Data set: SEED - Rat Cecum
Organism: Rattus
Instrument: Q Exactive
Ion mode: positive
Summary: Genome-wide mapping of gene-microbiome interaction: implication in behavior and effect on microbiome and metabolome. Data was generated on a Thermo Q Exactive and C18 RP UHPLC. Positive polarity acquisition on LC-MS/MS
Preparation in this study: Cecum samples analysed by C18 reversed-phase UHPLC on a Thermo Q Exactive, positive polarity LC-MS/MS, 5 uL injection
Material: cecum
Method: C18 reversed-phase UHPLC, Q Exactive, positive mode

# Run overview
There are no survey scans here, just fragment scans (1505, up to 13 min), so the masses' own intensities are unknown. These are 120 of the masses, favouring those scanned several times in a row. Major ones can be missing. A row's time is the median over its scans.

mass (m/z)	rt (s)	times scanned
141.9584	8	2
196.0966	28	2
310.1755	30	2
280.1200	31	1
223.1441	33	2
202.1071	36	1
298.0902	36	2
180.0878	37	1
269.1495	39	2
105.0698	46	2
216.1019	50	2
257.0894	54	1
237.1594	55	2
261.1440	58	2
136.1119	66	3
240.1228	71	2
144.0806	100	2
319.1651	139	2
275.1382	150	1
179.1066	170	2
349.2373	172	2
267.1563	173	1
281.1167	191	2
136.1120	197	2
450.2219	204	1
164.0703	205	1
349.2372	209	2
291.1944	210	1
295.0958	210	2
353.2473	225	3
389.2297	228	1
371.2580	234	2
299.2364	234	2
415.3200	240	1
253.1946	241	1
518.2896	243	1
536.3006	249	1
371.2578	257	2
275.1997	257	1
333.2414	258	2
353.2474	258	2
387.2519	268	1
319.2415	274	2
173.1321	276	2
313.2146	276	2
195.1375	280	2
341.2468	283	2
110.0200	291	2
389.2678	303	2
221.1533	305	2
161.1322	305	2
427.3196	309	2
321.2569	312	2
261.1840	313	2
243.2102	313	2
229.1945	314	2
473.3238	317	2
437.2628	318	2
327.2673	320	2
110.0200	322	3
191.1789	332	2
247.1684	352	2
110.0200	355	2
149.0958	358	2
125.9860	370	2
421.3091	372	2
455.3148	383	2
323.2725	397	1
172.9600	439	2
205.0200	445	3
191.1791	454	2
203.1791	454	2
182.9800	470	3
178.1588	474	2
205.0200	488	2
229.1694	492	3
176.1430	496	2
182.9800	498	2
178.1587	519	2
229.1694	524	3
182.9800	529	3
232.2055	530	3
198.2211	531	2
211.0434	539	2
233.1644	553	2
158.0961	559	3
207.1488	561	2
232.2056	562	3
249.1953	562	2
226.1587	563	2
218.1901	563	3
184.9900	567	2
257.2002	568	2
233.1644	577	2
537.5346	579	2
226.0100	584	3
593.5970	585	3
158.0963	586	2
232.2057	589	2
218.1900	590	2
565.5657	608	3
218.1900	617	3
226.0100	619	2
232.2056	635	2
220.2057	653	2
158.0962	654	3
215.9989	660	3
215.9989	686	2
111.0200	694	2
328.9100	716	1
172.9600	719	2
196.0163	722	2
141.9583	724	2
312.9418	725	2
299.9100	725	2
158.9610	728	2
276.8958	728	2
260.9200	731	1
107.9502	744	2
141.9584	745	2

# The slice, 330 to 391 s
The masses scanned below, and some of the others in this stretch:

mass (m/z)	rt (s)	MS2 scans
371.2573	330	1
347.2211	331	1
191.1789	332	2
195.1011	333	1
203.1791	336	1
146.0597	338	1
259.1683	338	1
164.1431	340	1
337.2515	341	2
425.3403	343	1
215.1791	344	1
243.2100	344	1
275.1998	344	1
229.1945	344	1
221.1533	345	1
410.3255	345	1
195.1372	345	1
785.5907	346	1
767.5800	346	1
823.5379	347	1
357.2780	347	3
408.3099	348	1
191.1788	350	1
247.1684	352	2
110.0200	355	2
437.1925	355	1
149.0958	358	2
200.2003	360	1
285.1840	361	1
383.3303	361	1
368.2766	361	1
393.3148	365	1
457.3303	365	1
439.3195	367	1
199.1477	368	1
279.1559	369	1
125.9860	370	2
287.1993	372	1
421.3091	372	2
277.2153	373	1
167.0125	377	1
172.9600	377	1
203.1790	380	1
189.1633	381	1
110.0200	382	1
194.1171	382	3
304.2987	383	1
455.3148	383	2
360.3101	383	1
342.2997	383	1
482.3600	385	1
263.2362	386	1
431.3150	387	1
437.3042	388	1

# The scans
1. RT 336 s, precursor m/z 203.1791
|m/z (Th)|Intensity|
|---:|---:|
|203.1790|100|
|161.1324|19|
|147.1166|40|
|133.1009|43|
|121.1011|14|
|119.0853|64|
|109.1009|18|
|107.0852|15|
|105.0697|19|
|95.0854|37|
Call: The ion is C15H23+.
Fragment ions: 95.0854: C7H11+; 105.0697: C8H9+; 107.0852: C8H11+; 109.1009: C8H13+; 119.0853: C9H11+; 121.1011: C9H13+; 133.1009: C10H13+; 147.1166: C11H15+; 161.1324: C12H17+; 203.1790: C15H23+ (precursor)

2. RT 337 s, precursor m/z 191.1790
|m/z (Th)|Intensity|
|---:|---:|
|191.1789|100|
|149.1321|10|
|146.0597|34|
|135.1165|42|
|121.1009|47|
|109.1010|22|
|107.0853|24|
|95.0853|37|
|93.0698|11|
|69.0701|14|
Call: The ion is C14H23+.
Fragment ions: 69.0701: C5H9+; 93.0698: C7H9+; 95.0853: C7H11+; 107.0853: C8H11+; 109.1010: C8H13+; 121.1009: C9H13+; 135.1165: C10H15+; 149.1321: C11H17+; 191.1789: C14H23+ (precursor)

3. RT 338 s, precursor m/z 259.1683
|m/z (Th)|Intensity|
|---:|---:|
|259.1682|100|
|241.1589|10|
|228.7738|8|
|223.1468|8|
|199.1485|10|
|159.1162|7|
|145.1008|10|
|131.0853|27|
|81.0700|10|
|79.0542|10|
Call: The ion is C17H23O2+.
Fragment ions: 79.0542: C6H7+; 81.0700: C6H9+; 131.0853: C10H11+; 145.1008: C11H13+; 159.1162: C12H15+; 199.1485: C15H19+; 223.1468: C17H19+; 241.1589: C17H21O+; 259.1682: C17H23O2+ (precursor)

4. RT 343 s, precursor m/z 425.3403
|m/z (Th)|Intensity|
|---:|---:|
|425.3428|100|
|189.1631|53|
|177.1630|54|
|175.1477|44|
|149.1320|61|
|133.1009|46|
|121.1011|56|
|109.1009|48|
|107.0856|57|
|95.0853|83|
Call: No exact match. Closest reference: a known compound, CC(=CCCC(C)C1CCC2(C)C3=CCC4C(C)(C)C(=O)CCC4(C)C3CCC12C)C(=O)O ([M+H]+ 455.3520), shifted by -30.0106 (-CH2O). So [M+H]+ of C29H44O2. Treat the relationship as a lead only.
Fragment ions: 95.0853: C7H11+; 107.0856: C8H11+; 109.1009: C8H13+; 121.1011: C9H13+; 133.1009: C10H13+; 149.1320: C11H17+; 175.1477: C13H19+; 177.1630: C13H21+; 189.1631: C14H21+; 425.3428: C29H45O2+ (precursor)

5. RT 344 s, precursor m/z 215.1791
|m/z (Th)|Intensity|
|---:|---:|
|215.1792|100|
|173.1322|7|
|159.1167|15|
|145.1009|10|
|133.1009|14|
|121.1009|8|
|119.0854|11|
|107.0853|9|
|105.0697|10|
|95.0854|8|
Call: The ion is C16H23+.
Fragment ions: 95.0854: C7H11+; 105.0697: C8H9+; 107.0853: C8H11+; 119.0854: C9H11+; 121.1009: C9H13+; 133.1009: C10H13+; 145.1009: C11H13+; 159.1167: C12H15+; 173.1322: C13H17+; 215.1792: C16H23+ (precursor)

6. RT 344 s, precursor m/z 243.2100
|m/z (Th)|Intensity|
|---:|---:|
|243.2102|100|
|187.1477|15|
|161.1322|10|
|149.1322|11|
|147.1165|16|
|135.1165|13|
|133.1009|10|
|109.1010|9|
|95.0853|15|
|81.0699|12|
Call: The ion is C18H27+.
Fragment ions: 81.0699: C6H9+; 95.0853: C7H11+; 109.1010: C8H13+; 133.1009: C10H13+; 135.1165: C10H15+; 147.1165: C11H15+; 149.1322: C11H17+; 161.1322: C12H17+; 187.1477: C14H19+; 243.2102: C18H27+ (precursor)

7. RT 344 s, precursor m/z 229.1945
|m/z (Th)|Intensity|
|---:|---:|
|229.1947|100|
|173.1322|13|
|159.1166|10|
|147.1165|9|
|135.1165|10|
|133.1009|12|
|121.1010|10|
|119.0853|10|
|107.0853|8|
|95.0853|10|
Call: The ion is C17H25+.
Fragment ions: 95.0853: C7H11+; 107.0853: C8H11+; 119.0853: C9H11+; 121.1010: C9H13+; 133.1009: C10H13+; 135.1165: C10H15+; 147.1165: C11H15+; 159.1166: C12H15+; 173.1322: C13H17+; 229.1947: C17H25+ (precursor)

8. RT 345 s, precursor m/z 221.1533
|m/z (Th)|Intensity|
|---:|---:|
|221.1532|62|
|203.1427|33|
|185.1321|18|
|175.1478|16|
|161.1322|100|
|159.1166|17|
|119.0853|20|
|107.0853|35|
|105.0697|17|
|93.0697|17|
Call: The ion is C14H21O2+.
Fragment ions: 93.0697: C7H9+; 105.0697: C8H9+; 107.0853: C8H11+; 119.0853: C9H11+; 159.1166: C12H15+; 161.1322: C12H17+; 175.1478: C13H19+; 185.1321: C14H17+; 203.1427: C14H19O+; 221.1532: C14H21O2+ (precursor)

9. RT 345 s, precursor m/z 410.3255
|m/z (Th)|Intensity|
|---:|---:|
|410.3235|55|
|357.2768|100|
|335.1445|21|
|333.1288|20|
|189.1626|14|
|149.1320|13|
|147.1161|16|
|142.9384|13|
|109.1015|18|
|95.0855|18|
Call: Likely Hyodeoxycholic acid, CC(CCC(=O)O)C1CCC2C3CC(O)C4CC(O)CCC4(C)C3CCC12C or a close isomer (C24H40O4, [M+NH4]+). Likely class: Steroids and steroid derivatives.
Candidates for C24H40O4 [M+NH4]+, with the chance of each: Hyodeoxycholic acid, CC(CCC(=O)O)C1CCC2C3CC(O)C4CC(O)CCC4(C)C3CCC12C (0.07); 11beta,12beta-Dihydroxy-5beta-cholan-24-oic Acid, CC(CCC(=O)O)C1CCC2C3CCC4CCCCC4(C)C3C(O)C(O)C12C (0.07); CC(CCC(=O)O)C1CCC2C3CCC4CC(O)CCC4(C)C3C(O)CC12C (0.06); 1beta,3alpha-Dihydroxy-5beta-cholan-24-oic Acid, CC(CCC(=O)O)C1CCC2C3CCC4CC(O)CC(O)C4(C)C3CCC12C (0.04); CC1C(O)C2C3CCC(CCCC(=O)O)C3(C)CCC2C2(C)CCC(O)CC12 (0.03); something else (0.73)
Fragment ions: 95.0855: C7H11+; 109.1015: C8H13+; 147.1161: C11H15+; 149.1320: C11H17+; 189.1626: C14H21+; 357.2768: C24H37O2+; 410.3235: C24H44NO4+ (precursor)

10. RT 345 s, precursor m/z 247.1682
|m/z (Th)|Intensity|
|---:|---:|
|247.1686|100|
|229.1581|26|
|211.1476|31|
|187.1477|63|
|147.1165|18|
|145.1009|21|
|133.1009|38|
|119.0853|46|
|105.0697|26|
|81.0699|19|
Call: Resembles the [M+H-H2O]+ spectrum of 7-methylidene-10-oxo-4-propan-2-ylundec-5-enoic acid (C=C(C=CC(CCC(=O)O)C(C)C)CCC(C)=O, m/z 235.1693); the precursor differs by +C. Ion formula C16H23O2+. The scaffold is a hypothesis.
Fragment ions: 81.0699: C6H9+; 105.0697: C8H9+; 119.0853: C9H11+; 133.1009: C10H13+; 145.1009: C11H13+; 147.1165: C11H15+; 187.1477: C14H19+; 211.1476: C16H19+; 229.1581: C16H21O+; 247.1686: C16H23O2+ (precursor)

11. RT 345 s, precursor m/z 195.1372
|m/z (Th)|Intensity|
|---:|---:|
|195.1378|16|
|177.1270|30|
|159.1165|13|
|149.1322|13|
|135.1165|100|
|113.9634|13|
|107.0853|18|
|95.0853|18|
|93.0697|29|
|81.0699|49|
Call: The ion is C12H19O2+. Likely class: Lactones.
Fragment ions: 81.0699: C6H9+; 93.0697: C7H9+; 95.0853: C7H11+; 107.0853: C8H11+; 135.1165: C10H15+; 149.1322: C11H17+; 159.1165: C12H15+; 177.1270: C12H17O+; 195.1378: C12H19O2+ (precursor)

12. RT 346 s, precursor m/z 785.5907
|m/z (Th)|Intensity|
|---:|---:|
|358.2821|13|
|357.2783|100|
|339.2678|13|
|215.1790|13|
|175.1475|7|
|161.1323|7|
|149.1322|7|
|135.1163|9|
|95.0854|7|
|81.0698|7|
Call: Comes out with scan 9, and the two masses fit one molecule, C24H40O4, as [M+NH4]+ there and [2M+H]+ here. That would make the ion C48H81O8+.
Fragment ions: 81.0698: C6H9+; 95.0854: C7H11+; 135.1163: C10H15+; 149.1322: C11H17+; 161.1323: C12H17+; 175.1475: C13H19+; 215.1790: C16H23+; 339.2678: C24H35O+; 357.2783: C24H37O2+

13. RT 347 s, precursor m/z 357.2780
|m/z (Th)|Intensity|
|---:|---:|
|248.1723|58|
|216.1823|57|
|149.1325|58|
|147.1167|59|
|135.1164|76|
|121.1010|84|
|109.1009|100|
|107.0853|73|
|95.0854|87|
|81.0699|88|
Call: The ion is C24H37O2+. May be an in-source fragment.
Fragment ions: 81.0699: C6H9+; 95.0854: C7H11+; 107.0853: C8H11+; 109.1009: C8H13+; 121.1010: C9H13+; 135.1164: C10H15+; 147.1167: C11H15+; 149.1325: C11H17+

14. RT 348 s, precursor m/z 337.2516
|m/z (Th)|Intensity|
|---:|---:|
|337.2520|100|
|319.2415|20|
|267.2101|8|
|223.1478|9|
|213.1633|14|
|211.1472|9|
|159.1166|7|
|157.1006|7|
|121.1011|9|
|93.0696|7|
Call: The ion is C24H33O+.
Fragment ions: 93.0696: C7H9+; 121.1011: C9H13+; 157.1006: C12H13+; 159.1166: C12H15+; 211.1472: C16H19+; 213.1633: C16H21+; 223.1478: C17H19+; 267.2101: C20H27+; 319.2415: C24H31+; 337.2520: C24H33O+ (precursor)

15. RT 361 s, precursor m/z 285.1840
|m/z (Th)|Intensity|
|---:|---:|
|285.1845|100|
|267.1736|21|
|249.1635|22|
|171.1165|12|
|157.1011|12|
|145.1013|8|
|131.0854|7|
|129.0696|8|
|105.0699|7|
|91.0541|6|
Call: The ion is C19H25O2+.
Candidates, with the chance of each: Monacolin J, CC1C=C2C=CC(C)C(CCC3CC(O)CC(=O)O3)C2C(O)C1 as [M+H-2H2O]+ (0.06); CC12CCC3C(=CC=C4CC(O)CC(O)C43C)C1CCC2=O as [M+H-H2O]+ (0.05); acalycixeniolide C, C=C=CCC=C1C(=O)OCC2C(=C)CCC=C(C)CCC12 as [M+H]+ (0.04); CC1C=CC2=CC(O)CCC2C1CCCC1CC(O)CC(=O)O1 as [M+H-2H2O]+ (0.04); something else (0.81)
Fragment ions: 91.0541: C7H7+; 105.0699: C8H9+; 129.0696: C10H9+; 131.0854: C10H11+; 145.1013: C11H13+; 157.1011: C12H13+; 171.1165: C13H15+; 249.1635: C19H21+; 267.1736: C19H23O+; 285.1845: C19H25O2+ (precursor)

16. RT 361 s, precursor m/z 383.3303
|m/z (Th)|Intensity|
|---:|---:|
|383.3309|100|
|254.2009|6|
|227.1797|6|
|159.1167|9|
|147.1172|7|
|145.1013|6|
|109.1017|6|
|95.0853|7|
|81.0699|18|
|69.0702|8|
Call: The ion is C27H43O+. Likely class: Steroids and steroid derivatives.
Fragment ions: 69.0702: C5H9+; 81.0699: C6H9+; 95.0853: C7H11+; 109.1017: C8H13+; 145.1013: C11H13+; 147.1172: C11H15+; 159.1167: C12H15+; 227.1797: C17H23+; 383.3309: C27H43O+ (precursor)

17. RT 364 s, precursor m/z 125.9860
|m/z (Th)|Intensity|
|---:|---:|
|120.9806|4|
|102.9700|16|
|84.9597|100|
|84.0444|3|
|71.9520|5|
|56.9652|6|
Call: Probably not a sample metabolite as such: calcium adduct ion, CaC3H4NO2+.

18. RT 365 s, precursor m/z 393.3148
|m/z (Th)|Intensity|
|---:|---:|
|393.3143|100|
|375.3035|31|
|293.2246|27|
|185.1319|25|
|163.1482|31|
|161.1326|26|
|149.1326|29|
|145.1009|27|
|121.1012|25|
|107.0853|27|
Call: The ion is C28H41O+.
Fragment ions: 107.0853: C8H11+; 121.1012: C9H13+; 145.1009: C11H13+; 149.1326: C11H17+; 161.1326: C12H17+; 163.1482: C12H19+; 185.1319: C14H17+; 293.2246: C22H29+; 375.3035: C28H39+; 393.3143: C28H41O+ (precursor)

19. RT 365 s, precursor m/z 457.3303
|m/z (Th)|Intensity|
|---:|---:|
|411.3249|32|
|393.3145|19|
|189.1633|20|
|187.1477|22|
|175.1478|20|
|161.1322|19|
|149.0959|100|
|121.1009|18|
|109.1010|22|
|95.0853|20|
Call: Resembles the [M+H]+ spectrum of Betulonic acid (C=C(C)C1CCC2(C(=O)O)CCC3(C)C(CCC4C5(C)CCC(=O)C(C)(C)C5CCC43C)C12, m/z 455.3520); the precursor differs by +O -CH2. So [M+H]+ of C29H44O4. The scaffold is a hypothesis.
Fragment ions: 95.0853: C7H11+; 109.1010: C8H13+; 121.1009: C9H13+; 149.0959: C10H13O+; 161.1322: C12H17+; 175.1478: C13H19+; 187.1477: C14H19+; 189.1633: C14H21+; 393.3145: C28H41O+; 411.3249: C28H43O2+

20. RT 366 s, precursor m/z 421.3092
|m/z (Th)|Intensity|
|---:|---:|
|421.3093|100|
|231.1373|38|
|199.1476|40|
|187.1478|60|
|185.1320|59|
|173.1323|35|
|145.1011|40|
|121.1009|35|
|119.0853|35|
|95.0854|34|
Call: The ion is C29H41O2+.
Fragment ions: 95.0854: C7H11+; 119.0853: C9H11+; 121.1009: C9H13+; 145.1011: C11H13+; 173.1323: C13H17+; 185.1320: C14H17+; 187.1478: C14H19+; 199.1476: C15H19+; 231.1373: C15H19O2+; 421.3093: C29H41O2+ (precursor)

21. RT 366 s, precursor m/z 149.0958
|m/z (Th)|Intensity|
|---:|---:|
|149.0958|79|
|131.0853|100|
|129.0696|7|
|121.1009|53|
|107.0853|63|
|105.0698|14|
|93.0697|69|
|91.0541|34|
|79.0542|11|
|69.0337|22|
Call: The ion is C10H13O+.
Fragment ions: 69.0337: C4H5O+; 79.0542: C6H7+; 91.0541: C7H7+; 93.0697: C7H9+; 105.0698: C8H9+; 107.0853: C8H11+; 121.1009: C9H13+; 131.0853: C10H11+; 149.0958: C10H13O+ (precursor)

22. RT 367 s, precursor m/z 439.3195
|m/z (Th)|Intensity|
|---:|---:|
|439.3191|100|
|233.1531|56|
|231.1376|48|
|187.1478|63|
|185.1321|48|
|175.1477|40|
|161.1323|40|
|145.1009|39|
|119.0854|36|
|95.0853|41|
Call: Appears at about the same time as scan 19, and together they fit one molecule, C29H44O4, as [M+H]+ there and [M+H-H2O]+ here. That would make the ion C29H43O3+.
Fragment ions: 95.0853: C7H11+; 119.0854: C9H11+; 145.1009: C11H13+; 161.1323: C12H17+; 175.1477: C13H19+; 185.1321: C14H17+; 187.1478: C14H19+; 231.1376: C15H19O2+; 439.3191: C29H43O3+ (precursor)

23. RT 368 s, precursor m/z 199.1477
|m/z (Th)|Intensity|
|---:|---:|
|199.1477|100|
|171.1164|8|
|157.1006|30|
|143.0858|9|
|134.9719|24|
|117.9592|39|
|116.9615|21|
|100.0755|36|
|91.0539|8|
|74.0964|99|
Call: Tentative composition C15H19+. Some main peaks are unassigned, so the spectrum may be mixed.

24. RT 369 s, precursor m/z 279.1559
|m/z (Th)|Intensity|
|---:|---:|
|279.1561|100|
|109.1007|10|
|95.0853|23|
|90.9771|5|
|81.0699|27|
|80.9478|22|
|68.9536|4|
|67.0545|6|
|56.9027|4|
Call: Tentative composition C14H24NaO4+. This ion alone may not settle the call.
Fragment ions: 67.0545: C5H7+; 81.0699: C6H9+; 95.0853: C7H11+; 109.1007: C8H13+; 279.1561: C14H24NaO4+ (precursor)

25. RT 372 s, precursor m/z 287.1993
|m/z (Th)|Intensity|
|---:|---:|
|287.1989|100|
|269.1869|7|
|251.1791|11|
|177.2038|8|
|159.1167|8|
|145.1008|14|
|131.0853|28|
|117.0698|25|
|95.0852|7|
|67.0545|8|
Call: The ion is C19H27O2+.
Fragment ions: 67.0545: C5H7+; 95.0852: C7H11+; 117.0698: C9H9+; 131.0853: C10H11+; 145.1008: C11H13+; 159.1167: C12H15+; 251.1791: C19H23+; 287.1989: C19H27O2+ (precursor)

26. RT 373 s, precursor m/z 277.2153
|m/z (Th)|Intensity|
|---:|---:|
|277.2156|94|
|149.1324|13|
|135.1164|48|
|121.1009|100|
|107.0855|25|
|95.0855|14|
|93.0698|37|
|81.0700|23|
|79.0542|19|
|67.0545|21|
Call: The ion is C18H29O2+. Likely class: Fatty Acyls.
Fragment ions: 67.0545: C5H7+; 79.0542: C6H7+; 81.0700: C6H9+; 93.0698: C7H9+; 95.0855: C7H11+; 107.0855: C8H11+; 121.1009: C9H13+; 135.1164: C10H15+; 149.1324: C11H17+; 277.2156: C18H29O2+ (precursor)

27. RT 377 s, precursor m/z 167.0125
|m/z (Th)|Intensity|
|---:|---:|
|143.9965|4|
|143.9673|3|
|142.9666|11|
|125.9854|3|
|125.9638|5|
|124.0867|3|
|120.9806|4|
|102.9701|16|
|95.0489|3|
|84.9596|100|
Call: Likely inorganic or metal-containing ion.

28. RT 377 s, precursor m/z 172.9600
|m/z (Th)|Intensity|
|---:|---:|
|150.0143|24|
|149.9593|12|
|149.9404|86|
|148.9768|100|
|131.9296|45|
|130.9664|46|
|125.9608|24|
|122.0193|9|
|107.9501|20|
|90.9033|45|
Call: Likely inorganic or metal-containing ion.

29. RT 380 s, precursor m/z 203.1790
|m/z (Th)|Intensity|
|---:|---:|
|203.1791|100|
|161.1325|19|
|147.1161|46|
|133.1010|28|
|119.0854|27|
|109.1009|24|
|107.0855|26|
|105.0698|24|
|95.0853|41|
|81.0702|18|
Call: The ion is C15H23+.
Fragment ions: 81.0702: C6H9+; 95.0853: C7H11+; 105.0698: C8H9+; 107.0855: C8H11+; 109.1009: C8H13+; 119.0854: C9H11+; 133.1010: C10H13+; 147.1161: C11H15+; 161.1325: C12H17+; 203.1791: C15H23+ (precursor)

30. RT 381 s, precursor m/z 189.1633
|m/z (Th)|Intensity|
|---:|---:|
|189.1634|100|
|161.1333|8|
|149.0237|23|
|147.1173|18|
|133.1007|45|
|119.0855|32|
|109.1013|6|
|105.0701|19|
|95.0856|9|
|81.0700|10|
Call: The ion is C14H21+.
Candidates for C14H22O [M+H-H2O]+, with the chance of each: C=C(C)C1CCC2(C)CCC(O)C=C2C1 (0.09); CC1(O)CCC2C=CCC3C(C21)C3(C)C (in silico) (0.03); CC1=CC2(C=CC(C)O2)C(C(C)C)CC1 (0.03); something else (0.85)
Fragment ions: 81.0700: C6H9+; 95.0856: C7H11+; 105.0701: C8H9+; 109.1013: C8H13+; 119.0855: C9H11+; 133.1007: C10H13+; 147.1173: C11H15+; 189.1634: C14H21+ (precursor)

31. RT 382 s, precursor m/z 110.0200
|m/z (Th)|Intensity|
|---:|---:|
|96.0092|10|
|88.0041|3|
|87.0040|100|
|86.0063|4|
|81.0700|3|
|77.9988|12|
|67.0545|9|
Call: Likely inorganic or metal-containing ion. This scan alone may not settle the call.

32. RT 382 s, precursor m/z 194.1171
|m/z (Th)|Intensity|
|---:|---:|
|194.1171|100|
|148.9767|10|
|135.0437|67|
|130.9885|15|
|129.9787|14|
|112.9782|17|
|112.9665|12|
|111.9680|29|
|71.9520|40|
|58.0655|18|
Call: Likely formula C11H16NO2 ([M]+, ion C11H16NO2+).

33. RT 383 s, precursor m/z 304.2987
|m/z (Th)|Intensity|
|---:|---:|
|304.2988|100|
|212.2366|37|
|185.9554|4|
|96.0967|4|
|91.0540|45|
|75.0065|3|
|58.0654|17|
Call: Benzododecinium, CCCCCCCCCCCC[N+](C)(C)Cc1ccccc1 or a close isomer (C21H38N, [M]+). Likely class: Benzene and substituted derivatives.
Fragment ions: 58.0654: C3H8N+; 91.0540: C7H7+; 212.2366: C14H30N+; 304.2988: C21H38N+ (precursor)

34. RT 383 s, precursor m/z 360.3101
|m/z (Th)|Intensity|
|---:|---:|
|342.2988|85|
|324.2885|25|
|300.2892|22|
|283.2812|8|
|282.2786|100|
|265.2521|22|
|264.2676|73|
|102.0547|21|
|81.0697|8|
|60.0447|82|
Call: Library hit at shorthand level: Cer 20:0;O3 | C20H41NO4 | [M+H]+. (ceramide).
Fragment ions: 60.0447: C2H6NO+; 81.0697: C6H9+; 102.0547: C4H8NO2+; 264.2676: C18H34N+; 265.2521: C18H33O+; 282.2786: C18H36NO+; 300.2892: C18H38NO2+; 324.2885: C20H38NO2+; 342.2988: C20H40NO3+

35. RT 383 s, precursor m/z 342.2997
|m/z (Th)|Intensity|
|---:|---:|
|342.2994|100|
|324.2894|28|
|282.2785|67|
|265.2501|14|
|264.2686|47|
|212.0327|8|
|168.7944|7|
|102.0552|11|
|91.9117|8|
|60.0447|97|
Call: Comes out with scan 34, and together they fit one molecule, C20H41NO4, as [M+H]+ there and [M+H-H2O]+ here. The ion is then C20H40NO3+.
Fragment ions: 60.0447: C2H6NO+; 102.0552: C4H8NO2+; 264.2686: C18H34N+; 282.2785: C18H36NO+; 324.2894: C20H38NO2+; 342.2994: C20H40NO3+ (precursor)

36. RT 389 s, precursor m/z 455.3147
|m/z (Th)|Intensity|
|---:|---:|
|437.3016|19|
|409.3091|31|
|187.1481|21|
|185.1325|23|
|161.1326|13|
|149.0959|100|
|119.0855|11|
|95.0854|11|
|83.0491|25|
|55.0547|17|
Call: The ion is C29H43O4+.
Fragment ions: 55.0547: C4H7+; 83.0491: C5H7O+; 95.0854: C7H11+; 119.0855: C9H11+; 149.0959: C10H13O+; 161.1326: C12H17+; 185.1325: C14H17+; 187.1481: C14H19+; 409.3091: C28H41O2+

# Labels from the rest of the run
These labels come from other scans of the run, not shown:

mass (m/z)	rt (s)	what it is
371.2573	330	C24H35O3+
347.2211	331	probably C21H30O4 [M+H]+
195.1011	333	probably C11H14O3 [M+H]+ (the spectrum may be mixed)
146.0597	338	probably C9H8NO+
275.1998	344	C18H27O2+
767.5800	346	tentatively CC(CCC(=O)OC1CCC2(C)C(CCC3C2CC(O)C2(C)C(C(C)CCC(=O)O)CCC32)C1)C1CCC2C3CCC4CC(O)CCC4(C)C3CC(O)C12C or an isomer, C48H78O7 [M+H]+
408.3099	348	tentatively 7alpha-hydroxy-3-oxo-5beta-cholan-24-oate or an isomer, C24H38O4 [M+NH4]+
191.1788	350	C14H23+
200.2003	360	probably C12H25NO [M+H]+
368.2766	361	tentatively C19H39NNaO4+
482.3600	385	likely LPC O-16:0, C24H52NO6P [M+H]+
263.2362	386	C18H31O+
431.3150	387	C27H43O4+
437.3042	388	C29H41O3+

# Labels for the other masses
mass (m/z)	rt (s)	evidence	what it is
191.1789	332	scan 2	C14H23+
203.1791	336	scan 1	C15H23+
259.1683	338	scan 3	C17H23O2+
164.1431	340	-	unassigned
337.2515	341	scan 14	C24H33O+
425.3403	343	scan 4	probably C29H44O2 [M+H]+
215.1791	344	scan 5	C16H23+
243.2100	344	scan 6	C18H27+
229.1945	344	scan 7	C17H25+
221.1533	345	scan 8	C14H21O2+
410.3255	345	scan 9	likely Hyodeoxycholic acid or an isomer, C24H40O4 [M+NH4]+
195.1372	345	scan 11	C12H19O2+
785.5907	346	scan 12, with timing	probably [2M+H]+ of the molecule that gives 410.3255 (likely Hyodeoxycholic acid or an isomer)
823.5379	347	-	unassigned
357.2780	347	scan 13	C24H37O2+
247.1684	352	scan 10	C16H23O2+
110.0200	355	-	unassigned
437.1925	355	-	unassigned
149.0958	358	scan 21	C10H13O+
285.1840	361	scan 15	C19H25O2+
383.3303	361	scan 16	C27H43O+
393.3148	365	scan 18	C28H41O+
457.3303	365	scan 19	probably C29H44O4 [M+H]+
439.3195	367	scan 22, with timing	probably [M+H-H2O]+ of the molecule that gives 457.3303 (C29H44O4)
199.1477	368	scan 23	tentatively C15H19+ (the spectrum may be mixed)
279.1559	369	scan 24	tentatively C14H24NaO4+
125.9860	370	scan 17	probably a calcium adduct ion
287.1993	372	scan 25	C19H27O2+
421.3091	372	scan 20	C29H41O2+
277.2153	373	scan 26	C18H29O2+
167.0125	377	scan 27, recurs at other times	probably an inorganic or metal-containing ion (perhaps background, or a peak's tail)
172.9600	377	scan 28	probably an inorganic or metal-containing ion
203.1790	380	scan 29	C15H23+
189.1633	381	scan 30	C14H21+
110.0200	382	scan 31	probably an inorganic or metal-containing ion
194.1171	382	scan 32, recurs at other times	probably C11H16NO2 [M]+ (perhaps background, or a peak's tail)
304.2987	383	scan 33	Benzododecinium or an isomer, C21H38N [M]+, usually a lab contaminant
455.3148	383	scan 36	C29H43O4+
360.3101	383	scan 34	putatively Cer 20:0;O3, C20H41NO4 [M+H]+
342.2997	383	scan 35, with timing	probably [M+H-H2O]+ of the molecule that gives 360.3101 (putatively Cer 20:0;O3)

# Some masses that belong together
- At 345 s, 2 masses probably come from one molecule, likely Hyodeoxycholic acid or an isomer (C24H40O4): 410.3255 [M+NH4]+ and 785.5907 [2M+H]+.
- At 365 s, 2 masses probably come from one molecule, C29H44O4: 457.3303 [M+H]+ and 439.3195 [M+H-H2O]+.
- At 383 s, 2 masses probably come from one molecule, putatively Cer 20:0;O3 (C20H41NO4): 360.3101 [M+H]+ and 342.2997 [M+H-H2O]+.